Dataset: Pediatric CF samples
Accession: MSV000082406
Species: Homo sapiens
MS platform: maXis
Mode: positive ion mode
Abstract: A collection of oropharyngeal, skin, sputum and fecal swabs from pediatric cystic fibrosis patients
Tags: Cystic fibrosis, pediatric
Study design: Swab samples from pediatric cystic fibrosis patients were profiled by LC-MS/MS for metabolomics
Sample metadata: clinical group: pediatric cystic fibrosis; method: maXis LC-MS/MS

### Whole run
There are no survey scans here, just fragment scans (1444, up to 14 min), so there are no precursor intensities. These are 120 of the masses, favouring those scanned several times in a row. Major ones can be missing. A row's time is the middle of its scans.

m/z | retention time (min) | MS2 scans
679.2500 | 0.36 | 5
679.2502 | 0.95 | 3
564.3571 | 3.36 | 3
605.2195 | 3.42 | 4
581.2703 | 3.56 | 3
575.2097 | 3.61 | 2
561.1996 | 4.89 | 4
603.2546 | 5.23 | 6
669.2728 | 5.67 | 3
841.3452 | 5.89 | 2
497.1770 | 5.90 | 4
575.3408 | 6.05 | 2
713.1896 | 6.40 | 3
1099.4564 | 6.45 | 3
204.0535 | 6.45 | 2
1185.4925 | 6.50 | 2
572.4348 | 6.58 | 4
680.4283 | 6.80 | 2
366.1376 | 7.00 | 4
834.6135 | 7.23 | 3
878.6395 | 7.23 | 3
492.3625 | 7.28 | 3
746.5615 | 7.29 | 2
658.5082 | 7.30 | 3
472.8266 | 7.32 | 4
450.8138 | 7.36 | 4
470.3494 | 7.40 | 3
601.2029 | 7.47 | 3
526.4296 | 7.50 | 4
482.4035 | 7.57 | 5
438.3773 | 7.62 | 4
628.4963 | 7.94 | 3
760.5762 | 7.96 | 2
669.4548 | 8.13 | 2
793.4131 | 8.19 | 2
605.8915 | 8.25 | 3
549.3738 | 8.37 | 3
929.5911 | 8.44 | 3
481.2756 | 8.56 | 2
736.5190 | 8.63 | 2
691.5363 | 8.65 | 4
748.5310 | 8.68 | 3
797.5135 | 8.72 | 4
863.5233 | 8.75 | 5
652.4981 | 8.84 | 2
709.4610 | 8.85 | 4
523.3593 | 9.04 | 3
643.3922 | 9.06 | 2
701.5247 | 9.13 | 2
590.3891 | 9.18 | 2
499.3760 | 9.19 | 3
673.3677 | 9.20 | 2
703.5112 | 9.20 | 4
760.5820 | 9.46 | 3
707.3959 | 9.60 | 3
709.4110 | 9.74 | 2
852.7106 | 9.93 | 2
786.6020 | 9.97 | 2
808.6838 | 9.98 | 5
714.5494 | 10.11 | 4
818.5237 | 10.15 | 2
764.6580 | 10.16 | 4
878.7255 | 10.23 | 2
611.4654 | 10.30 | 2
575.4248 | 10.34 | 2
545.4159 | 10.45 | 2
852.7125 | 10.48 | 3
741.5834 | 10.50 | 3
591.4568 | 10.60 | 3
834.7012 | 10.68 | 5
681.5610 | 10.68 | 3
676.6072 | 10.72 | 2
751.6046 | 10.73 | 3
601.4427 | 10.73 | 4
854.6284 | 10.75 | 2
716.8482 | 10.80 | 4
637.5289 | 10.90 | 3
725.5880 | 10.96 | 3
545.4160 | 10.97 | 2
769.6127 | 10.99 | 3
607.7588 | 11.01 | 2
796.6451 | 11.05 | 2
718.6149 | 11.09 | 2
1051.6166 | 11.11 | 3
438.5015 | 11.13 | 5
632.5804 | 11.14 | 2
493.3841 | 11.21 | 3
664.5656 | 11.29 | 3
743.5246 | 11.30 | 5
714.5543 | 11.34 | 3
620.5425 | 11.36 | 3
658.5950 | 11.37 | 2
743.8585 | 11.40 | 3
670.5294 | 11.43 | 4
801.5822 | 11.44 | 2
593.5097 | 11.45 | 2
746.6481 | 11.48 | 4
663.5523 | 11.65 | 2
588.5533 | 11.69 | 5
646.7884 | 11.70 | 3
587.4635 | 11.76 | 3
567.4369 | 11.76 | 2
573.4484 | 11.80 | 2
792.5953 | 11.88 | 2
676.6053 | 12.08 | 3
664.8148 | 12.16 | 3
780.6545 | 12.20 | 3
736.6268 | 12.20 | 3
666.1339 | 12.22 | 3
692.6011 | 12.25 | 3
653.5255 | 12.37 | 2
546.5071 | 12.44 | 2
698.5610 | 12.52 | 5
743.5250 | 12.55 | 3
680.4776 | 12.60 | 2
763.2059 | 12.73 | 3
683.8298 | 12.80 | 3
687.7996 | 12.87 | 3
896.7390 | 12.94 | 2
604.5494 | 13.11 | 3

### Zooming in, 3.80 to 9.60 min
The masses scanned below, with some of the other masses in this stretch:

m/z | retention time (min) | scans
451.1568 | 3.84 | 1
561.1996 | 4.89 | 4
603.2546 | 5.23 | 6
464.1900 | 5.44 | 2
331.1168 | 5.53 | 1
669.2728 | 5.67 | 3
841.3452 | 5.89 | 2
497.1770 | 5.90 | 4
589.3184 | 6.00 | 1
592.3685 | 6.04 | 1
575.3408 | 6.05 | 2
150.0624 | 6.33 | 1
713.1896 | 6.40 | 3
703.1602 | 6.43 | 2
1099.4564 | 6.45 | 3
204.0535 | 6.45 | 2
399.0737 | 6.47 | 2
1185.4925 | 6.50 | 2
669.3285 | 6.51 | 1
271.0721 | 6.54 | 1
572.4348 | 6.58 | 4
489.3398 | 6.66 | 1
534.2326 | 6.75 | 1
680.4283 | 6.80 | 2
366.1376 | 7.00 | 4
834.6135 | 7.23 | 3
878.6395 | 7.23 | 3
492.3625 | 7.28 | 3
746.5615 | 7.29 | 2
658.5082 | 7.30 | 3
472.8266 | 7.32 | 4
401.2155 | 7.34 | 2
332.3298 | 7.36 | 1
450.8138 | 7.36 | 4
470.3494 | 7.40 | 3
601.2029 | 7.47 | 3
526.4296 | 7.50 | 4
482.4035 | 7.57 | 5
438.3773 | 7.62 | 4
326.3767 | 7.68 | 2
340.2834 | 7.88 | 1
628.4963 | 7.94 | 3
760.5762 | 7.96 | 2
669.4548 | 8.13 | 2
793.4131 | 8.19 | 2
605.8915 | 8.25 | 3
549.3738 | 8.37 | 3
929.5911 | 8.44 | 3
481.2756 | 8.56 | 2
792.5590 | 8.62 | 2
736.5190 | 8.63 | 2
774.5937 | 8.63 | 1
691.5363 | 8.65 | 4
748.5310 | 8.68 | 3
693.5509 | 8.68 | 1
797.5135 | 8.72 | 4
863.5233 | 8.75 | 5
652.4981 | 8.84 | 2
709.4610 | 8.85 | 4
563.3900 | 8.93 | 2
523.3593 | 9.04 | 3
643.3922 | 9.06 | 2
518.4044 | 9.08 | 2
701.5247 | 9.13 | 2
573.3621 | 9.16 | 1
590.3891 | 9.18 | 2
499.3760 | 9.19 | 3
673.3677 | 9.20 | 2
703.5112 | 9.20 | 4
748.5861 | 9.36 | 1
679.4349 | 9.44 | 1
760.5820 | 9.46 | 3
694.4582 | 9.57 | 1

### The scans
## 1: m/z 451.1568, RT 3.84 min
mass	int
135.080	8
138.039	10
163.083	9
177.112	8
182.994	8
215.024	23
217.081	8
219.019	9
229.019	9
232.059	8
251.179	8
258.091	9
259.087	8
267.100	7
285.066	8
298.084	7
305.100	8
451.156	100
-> Candidate ion formulas, none certain: C21H22F3N4O4+ 0.10. Losses from the precursor: C6H10O4 to 305.100. Low-mass fragments fit 135.080 C9H11O+.

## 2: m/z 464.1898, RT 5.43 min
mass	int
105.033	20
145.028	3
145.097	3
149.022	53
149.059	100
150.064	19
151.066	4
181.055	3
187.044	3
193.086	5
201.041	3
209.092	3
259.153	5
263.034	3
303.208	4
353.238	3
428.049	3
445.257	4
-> Likely formula C23H26O9 ([M+NH4]+, ion C23H30NO9+). (p = 0.91).
Annotated peaks: 259.153: C13H23O5+ | 193.086: C11H13O3+ | 149.059: C9H9O2+ | 105.033: C7H5O+
Ranked candidates for C23H26O9 [M+NH4]+: O=C(OCCOCCOC(=O)c1ccccc1C(=O)OCCOCCO)c1ccccc1 (in silico), p=0.08 | O=C(OCCOCCOCCOCCOC(=O)c1ccccc1C(=O)O)c1ccccc1 (in silico), p=0.08 | none of these, p=0.84

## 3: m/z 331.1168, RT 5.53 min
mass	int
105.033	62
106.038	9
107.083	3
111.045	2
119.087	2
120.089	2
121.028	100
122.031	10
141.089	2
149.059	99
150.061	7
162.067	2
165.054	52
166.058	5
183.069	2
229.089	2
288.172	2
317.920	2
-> Likely formula C18H18O6 ([M+H]+, ion C18H19O6+). (p = 0.98).
Annotated peaks: 165.054: C9H9O3+ loss of C9H10O3 | 149.059: C9H9O2+ loss of C9H10O4 | 121.028: C7H5O2+ | 105.033: C7H5O+
Ranked candidates for C18H18O6 [M+H]+: O=C(OCCOCCOC(=O)c1ccc(O)cc1)c1ccccc1 (in silico), p=0.17 | O=C(OCCOCCOC(=O)c1ccccc1O)c1ccccc1 (in silico), p=0.06 | none of these, p=0.77

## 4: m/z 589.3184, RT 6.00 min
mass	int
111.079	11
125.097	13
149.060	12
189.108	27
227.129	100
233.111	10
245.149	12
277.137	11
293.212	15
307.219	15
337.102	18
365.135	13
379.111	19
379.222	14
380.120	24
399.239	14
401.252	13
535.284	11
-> Best ion formula, uncertain: C29H49O12+. This scan alone may not settle the call.

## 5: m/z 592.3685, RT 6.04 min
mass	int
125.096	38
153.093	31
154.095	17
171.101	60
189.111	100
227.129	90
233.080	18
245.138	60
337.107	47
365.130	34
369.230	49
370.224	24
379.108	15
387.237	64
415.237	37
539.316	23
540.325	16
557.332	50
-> Ion formula C29H54NO11+; adduct and structure open. (p = 0.94).
Annotated peaks: 557.332: C29H49O10+ loss of H2O + NH3 | 387.237: C20H35O7+ | 365.130: C14H23NO10+• | 245.138: C12H21O5+ | 233.080: C13H13O4+ | 227.129: C15H17NO+• | 189.111: C9H17O4+ | 171.101: C9H15O3+ | 125.096: C8H13O+

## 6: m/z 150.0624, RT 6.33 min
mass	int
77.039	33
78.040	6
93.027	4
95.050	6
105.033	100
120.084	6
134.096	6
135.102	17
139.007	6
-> No confident match or formula.

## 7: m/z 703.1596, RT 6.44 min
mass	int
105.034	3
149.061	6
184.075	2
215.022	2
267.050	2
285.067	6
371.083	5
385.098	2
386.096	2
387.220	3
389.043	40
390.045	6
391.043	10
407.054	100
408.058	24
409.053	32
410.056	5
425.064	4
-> Level 4: C28H32FN2O18+.
Annotated peaks: 409.053: C13H14FN2O12+ | 407.054: C13H15N2O13+ | 391.043: C18H12FO9+ | 285.067: C15H10FN2O3+ | 149.061: C6H10FO3+

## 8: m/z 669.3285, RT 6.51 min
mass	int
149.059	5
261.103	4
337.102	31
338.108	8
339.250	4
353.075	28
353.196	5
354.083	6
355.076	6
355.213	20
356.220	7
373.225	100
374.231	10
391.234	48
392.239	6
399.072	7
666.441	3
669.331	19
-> Formula C36H41FN8O4 ([M+H]+), rings plus double bonds: 20. No structure assigned.
Annotated peaks: 669.331: precursor | 355.076: C23H12FO3+ | 338.108: C22H13FN3+

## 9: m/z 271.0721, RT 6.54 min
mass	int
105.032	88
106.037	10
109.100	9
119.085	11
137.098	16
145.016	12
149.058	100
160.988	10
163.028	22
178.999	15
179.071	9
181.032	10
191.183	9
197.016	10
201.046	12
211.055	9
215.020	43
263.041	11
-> Low-mass fragments fit 119.085 C9H11+, 109.100 C8H13+.

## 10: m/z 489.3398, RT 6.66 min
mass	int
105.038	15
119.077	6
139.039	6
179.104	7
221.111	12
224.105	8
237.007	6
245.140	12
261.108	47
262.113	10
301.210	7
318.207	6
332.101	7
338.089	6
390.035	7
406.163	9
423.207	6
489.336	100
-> Low-mass fragments fit 139.039 C7H7O3+.

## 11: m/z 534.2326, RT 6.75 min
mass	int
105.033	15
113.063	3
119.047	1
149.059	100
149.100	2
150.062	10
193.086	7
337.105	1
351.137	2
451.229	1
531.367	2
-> Likely formula C27H32O10 ([M+NH4]+, ion C27H36NO10+). (p = 0.95).
Annotated peaks: 193.086: C11H13O3+ | 149.059: C9H9O2+ | 105.033: C7H5O+
Ranked candidates for C27H32O10 [M+NH4]+: O=C(CCCC(=O)OCCOCCOC(=O)c1ccccc1)OCCOCCOC(=O)c1ccccc1 (in silico), p=0.20 | none of these, p=0.80

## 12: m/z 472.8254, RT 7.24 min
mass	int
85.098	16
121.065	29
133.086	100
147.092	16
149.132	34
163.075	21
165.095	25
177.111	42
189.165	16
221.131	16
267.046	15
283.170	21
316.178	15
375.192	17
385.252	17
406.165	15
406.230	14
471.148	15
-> Low-mass fragments fit 149.132 C11H17+, 121.065 C8H9O+.

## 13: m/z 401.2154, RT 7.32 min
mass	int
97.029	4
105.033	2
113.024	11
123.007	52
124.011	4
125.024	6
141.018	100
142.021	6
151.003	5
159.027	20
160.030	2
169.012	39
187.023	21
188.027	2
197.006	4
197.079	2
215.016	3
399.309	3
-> Likely formula C20H32O8 ([M+H]+, ion C20H33O8+). (p = 0.91).
Annotated peaks: 187.023: C7H7O6+ | 169.012: C7H5O5+ | 141.018: C6H5O4+

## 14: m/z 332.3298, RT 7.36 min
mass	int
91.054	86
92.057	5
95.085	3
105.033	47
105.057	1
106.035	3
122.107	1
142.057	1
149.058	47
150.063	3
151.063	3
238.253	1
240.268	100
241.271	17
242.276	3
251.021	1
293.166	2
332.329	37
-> Ion formula C23H42N+; adduct and structure open. (p = 1.00).
Annotated peaks: 332.329: precursor | 240.268: C16H34N+ loss of C7H8 | 91.054: C7H7+

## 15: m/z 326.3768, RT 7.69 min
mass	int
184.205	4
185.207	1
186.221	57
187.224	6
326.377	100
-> Didecyl-dimethylammonium, CCCCCCCCCC[N+](C)(C)CCCCCCCCCC or a close isomer (C22H48N, [M]+). (p = 0.96).
Annotated peaks: 326.377: precursor | 186.221: C12H28N+ loss of C10H20 | 184.205: C12H26N+ loss of C10H22

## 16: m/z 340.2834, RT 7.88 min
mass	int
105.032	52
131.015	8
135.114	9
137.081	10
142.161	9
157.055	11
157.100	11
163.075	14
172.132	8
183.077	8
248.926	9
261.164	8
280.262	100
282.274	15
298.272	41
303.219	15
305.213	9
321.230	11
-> Ion formula C20H38NO3+; adduct and structure open. (p = 0.99).
Annotated peaks: 298.272: C18H36NO2+ loss of C2H2O | 280.262: C18H34NO+ loss of C2H4O2 | 172.132: C9H18NO2+ loss of C11H20O | 163.075: C10H11O2+ | 157.100: C12H13+

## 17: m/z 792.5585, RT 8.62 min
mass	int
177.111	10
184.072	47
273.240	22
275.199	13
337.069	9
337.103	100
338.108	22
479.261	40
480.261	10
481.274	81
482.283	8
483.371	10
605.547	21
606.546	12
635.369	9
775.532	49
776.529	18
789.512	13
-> Losses from the precursor: NH3 to 775.532.

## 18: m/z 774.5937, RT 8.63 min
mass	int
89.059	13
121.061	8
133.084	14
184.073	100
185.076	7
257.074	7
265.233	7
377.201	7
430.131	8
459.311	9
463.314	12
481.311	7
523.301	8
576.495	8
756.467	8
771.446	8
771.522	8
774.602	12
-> [M+H]+ of PC 35:1, C43H84NO8P (rule-based lipid annotation). Only the total of carbons and double bonds is known.
Annotated peaks: 774.602: precursor | 184.073: C5H15NO4P+

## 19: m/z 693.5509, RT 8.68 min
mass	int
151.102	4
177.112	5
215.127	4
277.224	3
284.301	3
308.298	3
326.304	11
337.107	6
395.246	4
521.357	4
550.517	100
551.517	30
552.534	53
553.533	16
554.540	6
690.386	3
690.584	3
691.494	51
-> Tentatively the lipid PE-Cer 35:0;O3 (C37H77N2O7P, [M+H]+). (p = 0.89).
Annotated peaks: 552.534: C35H70NO3+ loss of C2H8NO4P | 550.517: C35H68NO3+ | 326.304: C20H40NO2+ | 215.127: C11H19O4+

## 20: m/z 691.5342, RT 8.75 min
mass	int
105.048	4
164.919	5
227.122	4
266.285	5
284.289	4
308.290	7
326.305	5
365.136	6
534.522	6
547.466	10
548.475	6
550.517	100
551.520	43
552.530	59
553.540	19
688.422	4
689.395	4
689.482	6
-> Tentatively the lipid PE-Cer 35:1;O3 (C37H75N2O7P, [M+H]+). (p = 0.69).
Annotated peaks: 550.517: C35H68NO3+ loss of C2H8NO4P | 534.522: C35H68NO2+ loss of C2H8NO5P | 326.305: C20H40NO2+

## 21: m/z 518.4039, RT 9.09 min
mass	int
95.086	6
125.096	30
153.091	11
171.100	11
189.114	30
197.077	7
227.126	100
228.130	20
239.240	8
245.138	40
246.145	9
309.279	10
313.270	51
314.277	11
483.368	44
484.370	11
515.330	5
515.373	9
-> Ion formula C28H56NO7+; adduct and structure open. (p = 1.00).
Annotated peaks: 483.368: C28H51O6+ loss of H2O + NH3 | 309.279: C20H37O2+ | 245.138: C12H21O5+ | 227.126: C12H19O4+ | 189.114: C12H15NO+• | 171.100: C9H15O3+ | 153.091: C9H13O2+ | 125.096: C8H13O+ | 95.086: C7H11+

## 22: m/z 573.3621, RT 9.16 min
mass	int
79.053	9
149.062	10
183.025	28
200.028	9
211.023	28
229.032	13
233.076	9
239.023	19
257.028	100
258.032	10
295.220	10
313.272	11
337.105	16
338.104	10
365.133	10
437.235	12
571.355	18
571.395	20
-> Low-mass fragments fit 79.053 C6H7+.

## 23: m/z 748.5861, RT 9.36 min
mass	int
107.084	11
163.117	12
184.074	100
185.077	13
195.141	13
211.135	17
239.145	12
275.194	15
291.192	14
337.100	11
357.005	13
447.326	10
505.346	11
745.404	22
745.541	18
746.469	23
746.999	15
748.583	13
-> phosphatidylcholine; PC 33:0; C41H82NO8P; [M+H]+.
Annotated peaks: 748.583: precursor | 211.135: C15H17N+• | 184.074: C5H15NO4P+

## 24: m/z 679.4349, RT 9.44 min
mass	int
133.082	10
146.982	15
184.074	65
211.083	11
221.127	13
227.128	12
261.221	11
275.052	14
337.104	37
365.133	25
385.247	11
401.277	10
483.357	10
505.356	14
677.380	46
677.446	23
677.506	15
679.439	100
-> No annotation.

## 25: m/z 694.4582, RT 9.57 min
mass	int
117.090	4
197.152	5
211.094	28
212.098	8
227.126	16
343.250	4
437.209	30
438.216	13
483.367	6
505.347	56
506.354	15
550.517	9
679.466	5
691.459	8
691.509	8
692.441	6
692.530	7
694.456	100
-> Unknown.

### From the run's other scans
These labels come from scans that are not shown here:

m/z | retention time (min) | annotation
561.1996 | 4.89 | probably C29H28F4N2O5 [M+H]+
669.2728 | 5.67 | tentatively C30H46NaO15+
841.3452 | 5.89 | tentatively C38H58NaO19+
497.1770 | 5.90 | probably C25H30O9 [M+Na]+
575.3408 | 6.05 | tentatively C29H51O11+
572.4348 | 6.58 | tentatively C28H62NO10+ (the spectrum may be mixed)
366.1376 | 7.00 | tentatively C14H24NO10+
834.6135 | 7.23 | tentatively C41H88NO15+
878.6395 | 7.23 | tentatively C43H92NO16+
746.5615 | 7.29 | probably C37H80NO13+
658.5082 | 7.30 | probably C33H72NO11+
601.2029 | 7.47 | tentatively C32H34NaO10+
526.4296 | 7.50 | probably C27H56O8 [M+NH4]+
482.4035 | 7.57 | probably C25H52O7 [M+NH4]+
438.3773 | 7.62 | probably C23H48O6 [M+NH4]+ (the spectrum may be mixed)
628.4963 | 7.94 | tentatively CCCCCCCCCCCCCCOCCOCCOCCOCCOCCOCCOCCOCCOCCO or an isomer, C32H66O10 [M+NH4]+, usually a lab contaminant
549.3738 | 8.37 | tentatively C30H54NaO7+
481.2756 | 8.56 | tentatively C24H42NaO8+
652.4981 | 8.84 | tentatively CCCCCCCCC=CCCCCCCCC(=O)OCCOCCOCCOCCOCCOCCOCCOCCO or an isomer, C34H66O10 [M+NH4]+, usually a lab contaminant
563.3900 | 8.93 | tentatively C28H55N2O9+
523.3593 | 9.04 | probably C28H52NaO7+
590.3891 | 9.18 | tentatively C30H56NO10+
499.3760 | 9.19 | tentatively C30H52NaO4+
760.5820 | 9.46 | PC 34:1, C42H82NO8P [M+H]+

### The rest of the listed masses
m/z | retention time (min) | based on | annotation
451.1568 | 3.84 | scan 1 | unknown
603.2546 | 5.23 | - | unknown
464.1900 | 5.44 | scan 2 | probably C23H26O9 [M+NH4]+
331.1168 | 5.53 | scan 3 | probably C18H18O6 [M+H]+
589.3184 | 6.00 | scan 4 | tentatively C29H49O12+
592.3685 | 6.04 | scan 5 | C29H54NO11+
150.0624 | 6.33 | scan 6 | unknown
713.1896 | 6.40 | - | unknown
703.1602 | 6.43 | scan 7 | C28H32FN2O18+
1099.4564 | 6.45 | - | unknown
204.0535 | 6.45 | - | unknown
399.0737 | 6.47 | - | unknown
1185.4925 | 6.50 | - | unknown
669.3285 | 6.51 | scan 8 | probably C36H41FN8O4 [M+H]+
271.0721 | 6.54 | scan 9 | unknown
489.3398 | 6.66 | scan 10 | unknown
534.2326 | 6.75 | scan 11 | probably C27H32O10 [M+NH4]+
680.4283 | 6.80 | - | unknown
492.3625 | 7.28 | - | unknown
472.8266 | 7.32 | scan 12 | unknown
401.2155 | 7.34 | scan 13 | probably C20H32O8 [M+H]+
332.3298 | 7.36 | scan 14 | C23H42N+
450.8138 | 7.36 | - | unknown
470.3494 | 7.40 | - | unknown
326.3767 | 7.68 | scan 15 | Didecyl-dimethylammonium or an isomer, C22H48N [M]+, usually a lab contaminant
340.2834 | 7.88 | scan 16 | C20H38NO3+
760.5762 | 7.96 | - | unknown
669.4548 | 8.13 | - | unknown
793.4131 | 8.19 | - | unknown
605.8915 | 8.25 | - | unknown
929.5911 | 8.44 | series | probably a PEG-type polymer or detergent, one of a series 44.026 Da apart in neutral mass
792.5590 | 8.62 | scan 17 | unknown
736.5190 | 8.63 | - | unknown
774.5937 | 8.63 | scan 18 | PC 35:1, C43H84NO8P [M+H]+
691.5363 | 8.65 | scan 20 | tentatively PE-Cer 35:1;O3, C37H75N2O7P [M+H]+
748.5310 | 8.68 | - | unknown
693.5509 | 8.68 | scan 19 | tentatively PE-Cer 35:0;O3, C37H77N2O7P [M+H]+
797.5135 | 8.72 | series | probably a PEG-type polymer or detergent, one of a series 44.026 Da apart in neutral mass
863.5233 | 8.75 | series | probably a PEG-type polymer or detergent, one of a series 44.026 Da apart in neutral mass
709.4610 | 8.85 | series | probably a PEG-type polymer or detergent, one of a series 44.026 Da apart in neutral mass
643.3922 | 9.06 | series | probably a PEG-type polymer or detergent, one of a series 44.026 Da apart in neutral mass
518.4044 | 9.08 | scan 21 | C28H56NO7+
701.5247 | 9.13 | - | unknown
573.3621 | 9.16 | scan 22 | unknown
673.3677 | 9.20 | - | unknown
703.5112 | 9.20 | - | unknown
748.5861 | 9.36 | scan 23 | PC 33:0, C41H82NO8P [M+H]+
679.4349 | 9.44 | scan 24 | unknown
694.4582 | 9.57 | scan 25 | unknown